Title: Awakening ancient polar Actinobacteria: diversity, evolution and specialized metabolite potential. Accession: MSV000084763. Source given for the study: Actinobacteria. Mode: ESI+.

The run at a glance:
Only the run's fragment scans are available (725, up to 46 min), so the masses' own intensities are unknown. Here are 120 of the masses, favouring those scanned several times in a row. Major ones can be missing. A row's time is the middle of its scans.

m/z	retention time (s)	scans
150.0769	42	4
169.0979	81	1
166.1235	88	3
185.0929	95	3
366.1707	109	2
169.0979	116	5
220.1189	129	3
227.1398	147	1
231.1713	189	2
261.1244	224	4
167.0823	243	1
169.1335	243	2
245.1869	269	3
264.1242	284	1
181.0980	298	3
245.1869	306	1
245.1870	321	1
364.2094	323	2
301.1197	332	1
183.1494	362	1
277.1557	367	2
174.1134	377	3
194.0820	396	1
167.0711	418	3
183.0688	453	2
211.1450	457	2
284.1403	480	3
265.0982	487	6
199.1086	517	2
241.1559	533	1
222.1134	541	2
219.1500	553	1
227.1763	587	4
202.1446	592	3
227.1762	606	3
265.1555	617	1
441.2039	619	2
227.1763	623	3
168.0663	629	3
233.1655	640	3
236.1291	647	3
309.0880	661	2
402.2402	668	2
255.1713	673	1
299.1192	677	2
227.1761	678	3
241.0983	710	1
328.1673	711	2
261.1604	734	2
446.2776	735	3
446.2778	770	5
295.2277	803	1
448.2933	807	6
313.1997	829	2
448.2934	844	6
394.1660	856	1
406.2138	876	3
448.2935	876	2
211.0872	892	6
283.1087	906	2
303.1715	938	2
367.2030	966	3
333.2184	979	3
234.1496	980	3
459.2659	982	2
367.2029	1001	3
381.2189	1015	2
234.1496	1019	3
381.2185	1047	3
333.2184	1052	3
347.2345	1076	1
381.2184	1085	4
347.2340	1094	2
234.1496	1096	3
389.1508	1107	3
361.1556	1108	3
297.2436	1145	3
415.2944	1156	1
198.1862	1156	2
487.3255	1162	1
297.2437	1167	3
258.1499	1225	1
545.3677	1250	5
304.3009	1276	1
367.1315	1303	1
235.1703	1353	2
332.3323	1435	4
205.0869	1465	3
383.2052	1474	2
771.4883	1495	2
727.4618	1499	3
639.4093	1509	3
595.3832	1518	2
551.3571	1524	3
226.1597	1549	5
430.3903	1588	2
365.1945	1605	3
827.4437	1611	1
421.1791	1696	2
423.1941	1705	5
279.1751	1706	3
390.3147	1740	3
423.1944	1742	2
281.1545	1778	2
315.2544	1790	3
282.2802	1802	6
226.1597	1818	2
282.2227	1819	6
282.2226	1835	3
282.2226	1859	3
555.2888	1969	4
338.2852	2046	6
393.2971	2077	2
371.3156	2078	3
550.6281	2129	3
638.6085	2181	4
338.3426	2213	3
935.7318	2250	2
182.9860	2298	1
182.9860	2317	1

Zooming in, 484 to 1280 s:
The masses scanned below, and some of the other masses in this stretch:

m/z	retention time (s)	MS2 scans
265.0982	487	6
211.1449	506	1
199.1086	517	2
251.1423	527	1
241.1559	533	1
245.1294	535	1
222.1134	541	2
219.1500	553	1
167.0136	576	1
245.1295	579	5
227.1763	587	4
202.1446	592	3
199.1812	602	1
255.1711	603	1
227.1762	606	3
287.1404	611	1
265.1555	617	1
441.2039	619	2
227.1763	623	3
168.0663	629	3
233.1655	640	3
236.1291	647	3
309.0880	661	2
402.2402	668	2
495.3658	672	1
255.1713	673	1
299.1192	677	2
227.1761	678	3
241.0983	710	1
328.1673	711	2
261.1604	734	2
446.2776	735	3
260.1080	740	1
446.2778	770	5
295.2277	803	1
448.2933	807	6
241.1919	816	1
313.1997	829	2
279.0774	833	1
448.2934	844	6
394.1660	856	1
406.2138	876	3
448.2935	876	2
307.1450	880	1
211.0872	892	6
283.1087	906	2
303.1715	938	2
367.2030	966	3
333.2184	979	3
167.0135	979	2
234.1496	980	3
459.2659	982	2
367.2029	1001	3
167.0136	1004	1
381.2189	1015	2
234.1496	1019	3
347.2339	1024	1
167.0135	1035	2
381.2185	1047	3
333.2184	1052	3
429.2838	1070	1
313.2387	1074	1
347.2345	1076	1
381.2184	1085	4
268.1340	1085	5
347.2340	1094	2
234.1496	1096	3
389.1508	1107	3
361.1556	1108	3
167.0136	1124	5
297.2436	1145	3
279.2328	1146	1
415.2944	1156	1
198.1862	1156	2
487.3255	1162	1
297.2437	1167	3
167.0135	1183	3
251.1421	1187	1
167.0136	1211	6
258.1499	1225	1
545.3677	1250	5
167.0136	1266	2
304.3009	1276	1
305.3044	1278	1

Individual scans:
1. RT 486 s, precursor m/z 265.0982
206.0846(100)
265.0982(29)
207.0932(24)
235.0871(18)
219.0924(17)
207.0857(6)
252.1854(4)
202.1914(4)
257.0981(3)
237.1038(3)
Likely formula C16H12N2O2 ([M+H]+, ion C16H13N2O2+). A better scan would help confirm this. Confidence 0.84.
Peak assignments: m/z 206.0846 C14H10N2+•; m/z 219.0924 C15H11N2+ (CH2O2 lost); m/z 235.0871 C15H11N2O+ (CH2O lost); m/z 265.0982 precursor

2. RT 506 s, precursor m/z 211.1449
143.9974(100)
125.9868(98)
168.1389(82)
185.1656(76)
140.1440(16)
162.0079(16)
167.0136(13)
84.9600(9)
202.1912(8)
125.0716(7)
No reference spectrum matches. No confident formula. Losses from the precursor: HNCO to 168.1389. Small ions: 168.1389 C10H18NO+, 140.1440 C9H18N+, 125.0716 C6H9N2O+.

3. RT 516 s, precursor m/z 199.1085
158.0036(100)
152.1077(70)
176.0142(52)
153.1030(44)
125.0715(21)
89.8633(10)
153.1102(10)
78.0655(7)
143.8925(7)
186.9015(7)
Best ion formula, uncertain: C9H15N2O3+. Some main peaks are unassigned, so the spectrum may be mixed.

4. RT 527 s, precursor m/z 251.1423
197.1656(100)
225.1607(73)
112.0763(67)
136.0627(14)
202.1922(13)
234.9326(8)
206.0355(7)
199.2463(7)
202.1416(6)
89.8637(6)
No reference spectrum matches. No confident formula.

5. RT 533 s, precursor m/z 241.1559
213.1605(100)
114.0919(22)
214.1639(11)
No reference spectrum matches. Tentative formulas, best first: C12H21N2O3+, score 0.45. Losses from the precursor: CO to 213.1605. Small ions: 114.0919 C6H12NO+.

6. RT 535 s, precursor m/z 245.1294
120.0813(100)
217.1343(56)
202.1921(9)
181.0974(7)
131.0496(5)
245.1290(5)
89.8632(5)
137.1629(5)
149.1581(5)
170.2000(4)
[M+H]+ of C14H16N2O2; a weak lead is cyclo(L-Phe-D-Pro), O=C1NC(Cc2ccccc2)C(=O)N2CCCC12 or something close to it. Confidence 0.59. Likely class: Carboxylic acids and derivatives. A better scan would help confirm this.
Structure candidates for C14H16N2O2 [M+H]+, most likely first: 39% cyclo(L-Phe-D-Pro), O=C1NC(Cc2ccccc2)C(=O)N2CCCC12; 9% CC1C(=O)N2CCCC2C(=O)N1c1ccccc1; 52% other
Peak assignments: m/z 120.0813 C8H10N+; m/z 131.0496 C9H7O+; m/z 181.0974 C9H13N2O2+ (C5H4 lost); m/z 217.1343 C13H17N2O+ (CO lost); m/z 245.1290 precursor

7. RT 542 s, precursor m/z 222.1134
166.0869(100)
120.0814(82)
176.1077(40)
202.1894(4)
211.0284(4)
[M+H]+ of C12H15NO3, probably 3-phenyl-2-(propanoylamino)propanoic acid, CCC(=O)NC(Cc1ccccc1)C(=O)O. Confidence 0.73. Likely class: Carboxylic acids and derivatives.
Structure candidates for C12H15NO3 [M+H]+, most likely first: 73% 3-phenyl-2-(propanoylamino)propanoic acid, CCC(=O)NC(Cc1ccccc1)C(=O)O; 27% other
Peak assignments: m/z 120.0814 C8H10N+ phenylalanine immonium; m/z 166.0869 C9H12NO2+ (C3H4O lost); m/z 176.1077 C11H14NO+ (CH2O2 lost)

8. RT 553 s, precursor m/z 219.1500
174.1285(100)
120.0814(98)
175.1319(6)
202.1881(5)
Likely formula C13H18N2O ([M+H]+, ion C13H19N2O+). Confidence 0.76.
Peak assignments: m/z 120.0814 C8H10N+ (C5H9NO lost); m/z 174.1285 C12H16N+ (CH3NO lost)

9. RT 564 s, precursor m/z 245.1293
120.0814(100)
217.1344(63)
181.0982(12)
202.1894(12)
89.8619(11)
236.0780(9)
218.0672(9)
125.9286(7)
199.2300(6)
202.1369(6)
Likely formula C14H16N2O2 ([M+H]+, ion C14H17N2O2+). Confidence 0.87. Likely class: Carboxylic acids and derivatives.
Structure candidates for C14H16N2O2 [M+H]+, most likely first: 34% cyclo(L-Phe-D-Pro), O=C1NC(Cc2ccccc2)C(=O)N2CCCC12; 5% CC1C(=O)N2CCCC2C(=O)N1c1ccccc1; 61% other
Peak assignments: m/z 120.0814 C8H10N+; m/z 181.0982 C9H13N2O2+ (C5H4 lost); m/z 217.1344 C13H17N2O+ (CO lost)

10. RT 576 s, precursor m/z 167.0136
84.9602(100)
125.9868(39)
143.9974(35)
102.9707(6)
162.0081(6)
Likely inorganic or metal-containing ion. Confidence 0.80.

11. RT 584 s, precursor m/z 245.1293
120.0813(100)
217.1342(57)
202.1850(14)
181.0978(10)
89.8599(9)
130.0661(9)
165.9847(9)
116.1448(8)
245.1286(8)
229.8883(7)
[M+H]+ of C14H16N2O2; a weak lead is cyclo(L-Phe-D-Pro), O=C1NC(Cc2ccccc2)C(=O)N2CCCC12 or something close to it. Confidence 0.63. Likely class: Carboxylic acids and derivatives.
Structure candidates for C14H16N2O2 [M+H]+, most likely first: 43% cyclo(L-Phe-D-Pro), O=C1NC(Cc2ccccc2)C(=O)N2CCCC12; 5% CC1C(=O)N2CCCC2C(=O)N1c1ccccc1; 52% other
Peak assignments: m/z 120.0813 C8H10N+; m/z 130.0661 C9H8N+; m/z 181.0978 C9H13N2O2+ (C5H4 lost); m/z 217.1342 C13H17N2O+ (CO lost); m/z 245.1286 precursor

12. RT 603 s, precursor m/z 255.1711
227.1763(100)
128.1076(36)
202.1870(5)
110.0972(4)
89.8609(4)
Best ion formula, uncertain: C13H23N2O3+. Confidence 0.73. Likely class: Carboxylic acids and derivatives.
Peak assignments: m/z 110.0972 C7H12N+; m/z 128.1076 C7H14NO+; m/z 227.1763 C12H23N2O2+ (CO lost)

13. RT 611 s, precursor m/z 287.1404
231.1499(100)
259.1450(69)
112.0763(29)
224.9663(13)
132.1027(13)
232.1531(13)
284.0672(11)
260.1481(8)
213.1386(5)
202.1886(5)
Best ion formula, uncertain: C16H19N2O3+. Confidence 0.75.
Peak assignments: m/z 112.0763 C6H10NO+; m/z 132.1027 C6H14NO2+; m/z 213.1386 C14H17N2+ (C2H2O3 lost); m/z 231.1499 C14H19N2O+ (C2O2 lost); m/z 259.1450 C15H19N2O2+ (CO lost)

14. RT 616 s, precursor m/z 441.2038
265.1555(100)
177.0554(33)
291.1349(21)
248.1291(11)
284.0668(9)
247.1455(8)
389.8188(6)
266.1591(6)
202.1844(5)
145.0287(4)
Tentatively Diferuloyl putrescine, COc1cc(C=CC(=O)NCCCCNC(=O)C=Cc2ccc(O)c(OC)c2)ccc1O (C24H28N2O6, [M+H]+). Confidence 0.55. Likely class: Cinnamic acids and derivatives.
Structure candidates for C24H28N2O6 [M+H]+, most likely first: 55% Diferuloyl putrescine, COc1cc(C=CC(=O)NCCCCNC(=O)C=Cc2ccc(O)c(OC)c2)ccc1O; 4% COc1ccc(C=CC(=O)NCCCCNC(=O)C=Cc2ccc(OC)c(O)c2)cc1O; 41% other
Peak assignments: m/z 145.0287 C9H5O2+; m/z 177.0554 C10H9O3+; m/z 247.1455 C14H19N2O2+; m/z 248.1291 C14H18NO3+; m/z 265.1555 C14H21N2O3+; m/z 291.1349 C15H19N2O4+

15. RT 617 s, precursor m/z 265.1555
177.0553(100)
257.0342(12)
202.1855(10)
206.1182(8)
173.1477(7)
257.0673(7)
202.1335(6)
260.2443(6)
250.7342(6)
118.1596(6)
Best ion formula, uncertain: C14H21N2O3+. Confidence 0.79.
Structure candidates for C14H20N2O3 [M+H]+, most likely first: 41% Feruloylputrescine, COc1cc(C=CC(=O)NCCCCN)ccc1O; 59% other
Peak assignments: m/z 177.0553 C10H9O3+ (C4H12N2 lost); m/z 206.1182 C12H16NO2+ (C2H5NO lost)

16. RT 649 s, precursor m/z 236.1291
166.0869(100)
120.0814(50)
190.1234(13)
Best ion formula, uncertain: C13H18NO3+. Confidence 0.81. Likely class: Carboxylic acids and derivatives.
Structure candidates for C13H17NO3 [M+H]+, most likely first: 29% 2-(2-methylpropanoylamino)-3-phenylpropanoic acid, CC(C)C(=O)NC(Cc1ccccc1)C(=O)O; 16% Phe-C4:0, CCCC(=O)NC(Cc1ccccc1)C(=O)O; 55% other
Peak assignments: m/z 120.0814 C8H10N+; m/z 166.0869 C9H12NO2+ (C4H6O lost); m/z 190.1234 C12H16NO+ (CH2O2 lost)

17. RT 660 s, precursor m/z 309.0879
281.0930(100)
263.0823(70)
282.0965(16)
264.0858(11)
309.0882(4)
[M+H]+ of C17H12N2O4, probably Flazin, O=C(O)c1cc2c([nH]c3ccccc32)c(-c2ccc(CO)o2)n1. Confidence 0.76.
Structure candidates for C17H12N2O4 [M+H]+, most likely first: 76% Flazin, O=C(O)c1cc2c([nH]c3ccccc32)c(-c2ccc(CO)o2)n1; 24% other
Peak assignments: m/z 263.0823 C16H11N2O2+ (CH2O2 lost); m/z 281.0930 C16H13N2O3+ (CO lost); m/z 309.0882 precursor

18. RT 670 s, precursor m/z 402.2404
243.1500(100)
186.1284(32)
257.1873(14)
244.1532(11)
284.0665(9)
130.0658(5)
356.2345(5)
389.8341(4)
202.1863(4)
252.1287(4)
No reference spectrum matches. Tentative formulas, best first: C22H32N3O4+, score 0.54. Top candidate: [M+H]+ of C22H31N3O4. Assuming C22H32N3O4+: assigned ions: 356.2345 C21H30N3O2+, 257.1873 C13H25N2O3+, 243.1500 C15H19N2O+, 186.1284 C13H16N+, 130.0658 C9H8N+.

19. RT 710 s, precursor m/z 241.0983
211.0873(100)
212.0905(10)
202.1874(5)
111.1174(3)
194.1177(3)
Best ion formula, uncertain: C14H13N2O2+. A better scan would help confirm this. Confidence 0.76.
Peak assignments: m/z 211.0873 C13H11N2O+ (CH2O lost)

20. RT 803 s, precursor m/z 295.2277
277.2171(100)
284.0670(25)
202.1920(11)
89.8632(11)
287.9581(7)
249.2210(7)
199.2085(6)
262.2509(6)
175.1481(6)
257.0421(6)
Likely formula C18H30O3 ([M+H]+, ion C18H31O3+). Confidence 0.78.
Structure candidates for C18H30O3 [M+H]+, most likely first: 17% OPC-8, CCC=CCC1C(=O)CCC1CCCCCCCC(=O)O; 83% other
Peak assignments: m/z 175.1481 C13H19+; m/z 249.2210 C17H29O+ (CH2O2 lost); m/z 277.2171 C18H29O2+ (H2O lost)

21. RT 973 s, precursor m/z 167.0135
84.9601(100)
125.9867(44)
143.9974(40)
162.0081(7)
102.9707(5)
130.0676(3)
Likely inorganic or metal-containing ion. Confidence 0.80.

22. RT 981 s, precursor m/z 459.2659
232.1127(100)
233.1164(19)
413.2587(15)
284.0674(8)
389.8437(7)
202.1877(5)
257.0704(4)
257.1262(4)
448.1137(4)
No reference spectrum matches. Tentative formulas, best first: C21H39N4O5S+, score 0.12. Losses from the precursor: CH2O2 to 413.2587.

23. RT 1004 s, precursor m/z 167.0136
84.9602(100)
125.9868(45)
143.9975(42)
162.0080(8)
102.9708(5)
Likely inorganic or metal-containing ion. Confidence 0.80.

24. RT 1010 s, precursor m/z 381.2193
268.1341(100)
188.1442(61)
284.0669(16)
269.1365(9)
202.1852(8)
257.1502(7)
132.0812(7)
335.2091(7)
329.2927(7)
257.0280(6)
Best ion formula, uncertain: C23H29N2O3+. A better scan would help confirm this. Confidence 0.73.
Peak assignments: m/z 132.0812 C9H10N+; m/z 188.1442 C13H18N+; m/z 268.1341 C17H18NO2+

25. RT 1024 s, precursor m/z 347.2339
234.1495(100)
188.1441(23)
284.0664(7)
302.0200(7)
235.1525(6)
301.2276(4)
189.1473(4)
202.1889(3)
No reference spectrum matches. Tentative formulas, best first: C20H31N2O3+, score 0.83. Top candidate: [M+H]+ of C20H30N2O3. Assuming C20H31N2O3+: fragment formulas: 301.2276 C19H29N2O+, 234.1495 C14H20NO2+, 188.1441 C13H18N+.

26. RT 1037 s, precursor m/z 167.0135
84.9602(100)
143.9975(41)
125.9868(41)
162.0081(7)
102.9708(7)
Likely inorganic or metal-containing ion. Confidence 0.80.

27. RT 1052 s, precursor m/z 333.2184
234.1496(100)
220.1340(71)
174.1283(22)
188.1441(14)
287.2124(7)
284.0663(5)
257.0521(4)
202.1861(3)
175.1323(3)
Likely formula C19H28N2O3 ([M+H]+, ion C19H29N2O3+). Confidence 0.79. Likely class: Carboxylic acids and derivatives.
Peak assignments: m/z 174.1283 C12H16N+; m/z 188.1441 C13H18N+; m/z 220.1340 C13H18NO2+; m/z 234.1496 C14H20NO2+ (C5H9NO lost); m/z 287.2124 C18H27N2O+ (CH2O2 lost)

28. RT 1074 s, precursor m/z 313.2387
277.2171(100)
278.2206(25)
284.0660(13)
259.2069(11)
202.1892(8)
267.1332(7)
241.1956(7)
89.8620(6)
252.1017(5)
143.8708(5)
Likely formula C18H32O4 ([M+H]+, ion C18H33O4+). Confidence 0.91.
Peak assignments: m/z 241.1956 C18H25+; m/z 259.2069 C18H27O+ (3 H2O lost); m/z 277.2171 C18H29O2+ (2 H2O lost)

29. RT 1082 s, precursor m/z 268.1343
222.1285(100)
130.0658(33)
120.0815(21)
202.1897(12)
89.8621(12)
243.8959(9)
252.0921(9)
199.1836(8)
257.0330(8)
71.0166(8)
Likely formula C17H17NO2 ([M+H]+, ion C17H18NO2+). Confidence 0.77.
Peak assignments: m/z 120.0815 C8H10N+; m/z 130.0658 C9H8N+; m/z 222.1285 C16H16N+ (CH2O2 lost)

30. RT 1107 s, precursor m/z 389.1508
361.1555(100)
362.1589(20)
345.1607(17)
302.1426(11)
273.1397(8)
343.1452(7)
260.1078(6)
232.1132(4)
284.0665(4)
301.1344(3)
Best ion formula, uncertain: C23H21N2O4+. Confidence 0.78. Likely class: Camptothecins.
Peak assignments: m/z 260.1078 C18H14NO+; m/z 273.1397 C19H17N2+; m/z 302.1426 C20H18N2O+•; m/z 343.1452 C22H19N2O2+ (CH2O2 lost); m/z 345.1607 C22H21N2O2+ (CO2 lost); m/z 361.1555 C22H21N2O3+ (CO lost)

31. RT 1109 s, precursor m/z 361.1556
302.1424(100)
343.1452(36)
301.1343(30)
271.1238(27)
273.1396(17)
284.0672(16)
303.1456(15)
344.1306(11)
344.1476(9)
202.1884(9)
Best ion formula, uncertain: C22H21N2O3+. Confidence 0.69.
Peak assignments: m/z 271.1238 C19H15N2+ (C3H6O3 lost); m/z 273.1396 C19H17N2+ (C3H4O3 lost); m/z 301.1343 C20H17N2O+ (C2H4O2 lost); m/z 302.1424 C20H18N2O+•; m/z 343.1452 C22H19N2O2+ (H2O lost)

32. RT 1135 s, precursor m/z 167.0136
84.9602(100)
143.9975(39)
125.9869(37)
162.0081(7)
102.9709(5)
Likely inorganic or metal-containing ion. Confidence 0.80.

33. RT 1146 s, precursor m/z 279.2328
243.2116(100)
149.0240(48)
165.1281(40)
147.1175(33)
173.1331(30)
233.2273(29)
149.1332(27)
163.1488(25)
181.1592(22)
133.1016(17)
Composition C18H31O2+; not identified further. Confidence 1.00.
Peak assignments: m/z 133.1016 C10H13+; m/z 147.1175 C11H15+; m/z 149.1332 C11H17+; m/z 163.1488 C12H19+; m/z 165.1281 C11H17O+; m/z 181.1592 C12H21O+ (C6H10O lost); m/z 233.2273 C17H29+ (CH2O2 lost); m/z 243.2116 C18H27+ (2 H2O lost)

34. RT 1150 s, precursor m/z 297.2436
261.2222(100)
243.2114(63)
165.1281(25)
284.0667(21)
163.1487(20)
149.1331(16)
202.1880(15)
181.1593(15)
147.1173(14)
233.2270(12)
Composition C18H33O3+; not identified further. Confidence 1.00.
Peak assignments: m/z 147.1173 C11H15+; m/z 149.1331 C11H17+; m/z 163.1487 C12H19+; m/z 165.1281 C11H17O+; m/z 181.1593 C12H21O+; m/z 233.2270 C17H29+ (CH2O2 + H2O lost); m/z 243.2114 C18H27+ (3 H2O lost); m/z 261.2222 C18H29O+ (2 H2O lost)

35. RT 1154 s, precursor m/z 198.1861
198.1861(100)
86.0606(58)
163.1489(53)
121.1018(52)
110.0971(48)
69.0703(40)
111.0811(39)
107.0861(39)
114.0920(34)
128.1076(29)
Composition C12H24NO+; not identified further. Confidence 1.00.
Peak assignments: m/z 69.0703 C5H9+; m/z 86.0606 C4H8NO+; m/z 107.0861 C8H11+; m/z 110.0971 C7H12N+ (C5H12O lost); m/z 111.0811 C7H11O+ (C5H13N lost); m/z 114.0920 C6H12NO+ (C6H12 lost); m/z 121.1018 C9H13+; m/z 128.1076 C7H14NO+ (C5H10 lost); m/z 163.1489 C12H19+ (H2O + NH3 lost); m/z 198.1861 precursor

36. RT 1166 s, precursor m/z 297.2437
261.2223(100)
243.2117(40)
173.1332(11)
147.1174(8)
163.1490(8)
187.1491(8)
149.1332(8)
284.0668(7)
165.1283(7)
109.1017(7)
Composition C18H33O3+; not identified further. Confidence 1.00.
Peak assignments: m/z 109.1017 C8H13+; m/z 147.1174 C11H15+; m/z 149.1332 C11H17+; m/z 163.1490 C12H19+; m/z 165.1283 C11H17O+; m/z 243.2117 C18H27+ (3 H2O lost); m/z 261.2223 C18H29O+ (2 H2O lost)

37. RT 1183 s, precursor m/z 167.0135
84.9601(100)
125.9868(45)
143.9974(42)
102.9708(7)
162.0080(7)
Likely inorganic or metal-containing ion. Confidence 0.80.

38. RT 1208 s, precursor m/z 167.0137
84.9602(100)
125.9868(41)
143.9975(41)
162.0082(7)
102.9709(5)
Likely inorganic or metal-containing ion. Confidence 0.80.

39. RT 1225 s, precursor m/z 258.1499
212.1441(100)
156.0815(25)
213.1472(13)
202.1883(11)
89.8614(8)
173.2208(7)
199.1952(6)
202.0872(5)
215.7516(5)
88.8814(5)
Likely formula C16H19NO2 ([M+H]+, ion C16H20NO2+). Confidence 0.92. Likely class: Carboxylic acids and derivatives. A better scan would help confirm this.
Structure candidates for C16H19NO2 [M+H]+, most likely first: 14% 4-methyl-2-(naphthalen-2-ylamino)pentanoic acid, CC(C)CC(Nc1ccc2ccccc2c1)C(=O)O; 86% other
Peak assignments: m/z 156.0815 C11H10N+; m/z 202.0872 C12H12NO2+ (C4H8 lost); m/z 212.1441 C15H18N+ (CH2O2 lost)

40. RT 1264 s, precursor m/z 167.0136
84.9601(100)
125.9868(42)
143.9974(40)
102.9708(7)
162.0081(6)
Likely inorganic or metal-containing ion. Confidence 0.80.

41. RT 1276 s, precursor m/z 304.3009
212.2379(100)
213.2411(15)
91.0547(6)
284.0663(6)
Composition C21H38N+; not identified further. Confidence 0.97. Likely class: Benzene and substituted derivatives. A better scan would help confirm this.
Peak assignments: m/z 91.0547 C7H7+; m/z 212.2379 C14H30N+ (C7H8 lost)

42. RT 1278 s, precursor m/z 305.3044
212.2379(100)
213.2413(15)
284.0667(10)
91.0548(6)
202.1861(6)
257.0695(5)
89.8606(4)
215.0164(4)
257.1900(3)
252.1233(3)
Composition C21H38N+; not identified further. Confidence 0.94. Likely class: Benzene and substituted derivatives. The selected precursor is its M+1 isotope peak.

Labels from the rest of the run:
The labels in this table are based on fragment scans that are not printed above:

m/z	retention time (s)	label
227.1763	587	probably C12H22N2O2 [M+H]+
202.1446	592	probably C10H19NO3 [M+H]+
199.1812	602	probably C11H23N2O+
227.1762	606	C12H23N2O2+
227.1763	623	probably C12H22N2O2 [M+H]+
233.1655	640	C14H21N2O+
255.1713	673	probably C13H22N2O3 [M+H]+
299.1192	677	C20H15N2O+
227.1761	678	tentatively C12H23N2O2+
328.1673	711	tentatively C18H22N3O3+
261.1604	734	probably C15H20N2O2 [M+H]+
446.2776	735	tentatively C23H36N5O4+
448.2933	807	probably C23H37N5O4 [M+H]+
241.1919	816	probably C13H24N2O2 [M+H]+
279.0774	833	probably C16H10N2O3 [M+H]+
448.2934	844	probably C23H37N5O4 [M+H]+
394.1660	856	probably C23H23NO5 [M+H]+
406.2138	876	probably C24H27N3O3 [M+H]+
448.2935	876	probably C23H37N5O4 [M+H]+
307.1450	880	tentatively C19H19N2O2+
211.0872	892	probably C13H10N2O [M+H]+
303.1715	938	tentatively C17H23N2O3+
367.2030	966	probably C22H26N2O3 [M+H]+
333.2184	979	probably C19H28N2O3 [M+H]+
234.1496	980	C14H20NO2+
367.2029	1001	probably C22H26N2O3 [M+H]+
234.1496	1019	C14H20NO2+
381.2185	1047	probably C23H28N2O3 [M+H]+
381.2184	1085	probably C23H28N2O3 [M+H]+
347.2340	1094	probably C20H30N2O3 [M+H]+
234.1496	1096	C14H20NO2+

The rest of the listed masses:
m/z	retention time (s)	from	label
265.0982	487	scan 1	probably C16H12N2O2 [M+H]+
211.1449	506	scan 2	unknown
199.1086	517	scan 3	tentatively C9H15N2O3+ (the spectrum may be mixed)
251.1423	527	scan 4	unknown
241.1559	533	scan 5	unknown
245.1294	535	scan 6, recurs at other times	tentatively cyclo(L-Phe-D-Pro) or an isomer, C14H16N2O2 [M+H]+ (perhaps background, or a peak's tail)
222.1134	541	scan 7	likely 3-phenyl-2-(propanoylamino)propanoic acid, C12H15NO3 [M+H]+
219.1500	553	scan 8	probably C13H18N2O [M+H]+
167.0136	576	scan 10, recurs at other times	probably an inorganic or metal-containing ion (perhaps background, or a peak's tail)
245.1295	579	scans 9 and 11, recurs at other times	tentatively cyclo(L-Phe-D-Pro) or an isomer, C14H16N2O2 [M+H]+ (perhaps background, or a peak's tail)
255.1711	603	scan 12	tentatively C13H23N2O3+
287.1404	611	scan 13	tentatively C16H19N2O3+
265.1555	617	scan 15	tentatively C14H21N2O3+
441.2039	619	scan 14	tentatively Diferuloyl putrescine, C24H28N2O6 [M+H]+
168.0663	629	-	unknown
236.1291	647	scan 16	tentatively C13H18NO3+
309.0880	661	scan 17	likely Flazin, C17H12N2O4 [M+H]+
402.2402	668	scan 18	unknown
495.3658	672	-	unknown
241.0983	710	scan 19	tentatively C14H13N2O2+
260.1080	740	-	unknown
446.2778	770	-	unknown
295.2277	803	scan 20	probably C18H30O3 [M+H]+
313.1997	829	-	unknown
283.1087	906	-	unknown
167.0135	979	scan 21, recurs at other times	probably an inorganic or metal-containing ion (perhaps background, or a peak's tail)
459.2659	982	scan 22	unknown
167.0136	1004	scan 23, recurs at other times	probably an inorganic or metal-containing ion (perhaps background, or a peak's tail)
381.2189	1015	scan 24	tentatively C23H29N2O3+
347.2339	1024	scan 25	unknown
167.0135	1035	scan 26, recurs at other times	probably an inorganic or metal-containing ion (perhaps background, or a peak's tail)
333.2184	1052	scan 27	probably C19H28N2O3 [M+H]+
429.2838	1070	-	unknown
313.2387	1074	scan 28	probably C18H32O4 [M+H]+
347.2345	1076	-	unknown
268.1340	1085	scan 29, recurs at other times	probably C17H17NO2 [M+H]+ (perhaps background, or a peak's tail)
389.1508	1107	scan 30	tentatively C23H21N2O4+
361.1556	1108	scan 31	tentatively C22H21N2O3+
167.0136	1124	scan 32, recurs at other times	probably an inorganic or metal-containing ion (perhaps background, or a peak's tail)
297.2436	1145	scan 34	C18H33O3+
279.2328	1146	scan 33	C18H31O2+
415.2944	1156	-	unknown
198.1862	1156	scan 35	C12H24NO+
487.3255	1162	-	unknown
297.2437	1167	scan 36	C18H33O3+
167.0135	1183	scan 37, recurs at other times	probably an inorganic or metal-containing ion (perhaps background, or a peak's tail)
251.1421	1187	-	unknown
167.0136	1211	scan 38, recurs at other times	probably an inorganic or metal-containing ion (perhaps background, or a peak's tail)
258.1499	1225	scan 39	probably C16H19NO2 [M+H]+
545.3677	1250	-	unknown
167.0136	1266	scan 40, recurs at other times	probably an inorganic or metal-containing ion (perhaps background, or a peak's tail)
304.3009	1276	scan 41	probably C21H38N+
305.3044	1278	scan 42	perhaps an isotope peak of C21H38N+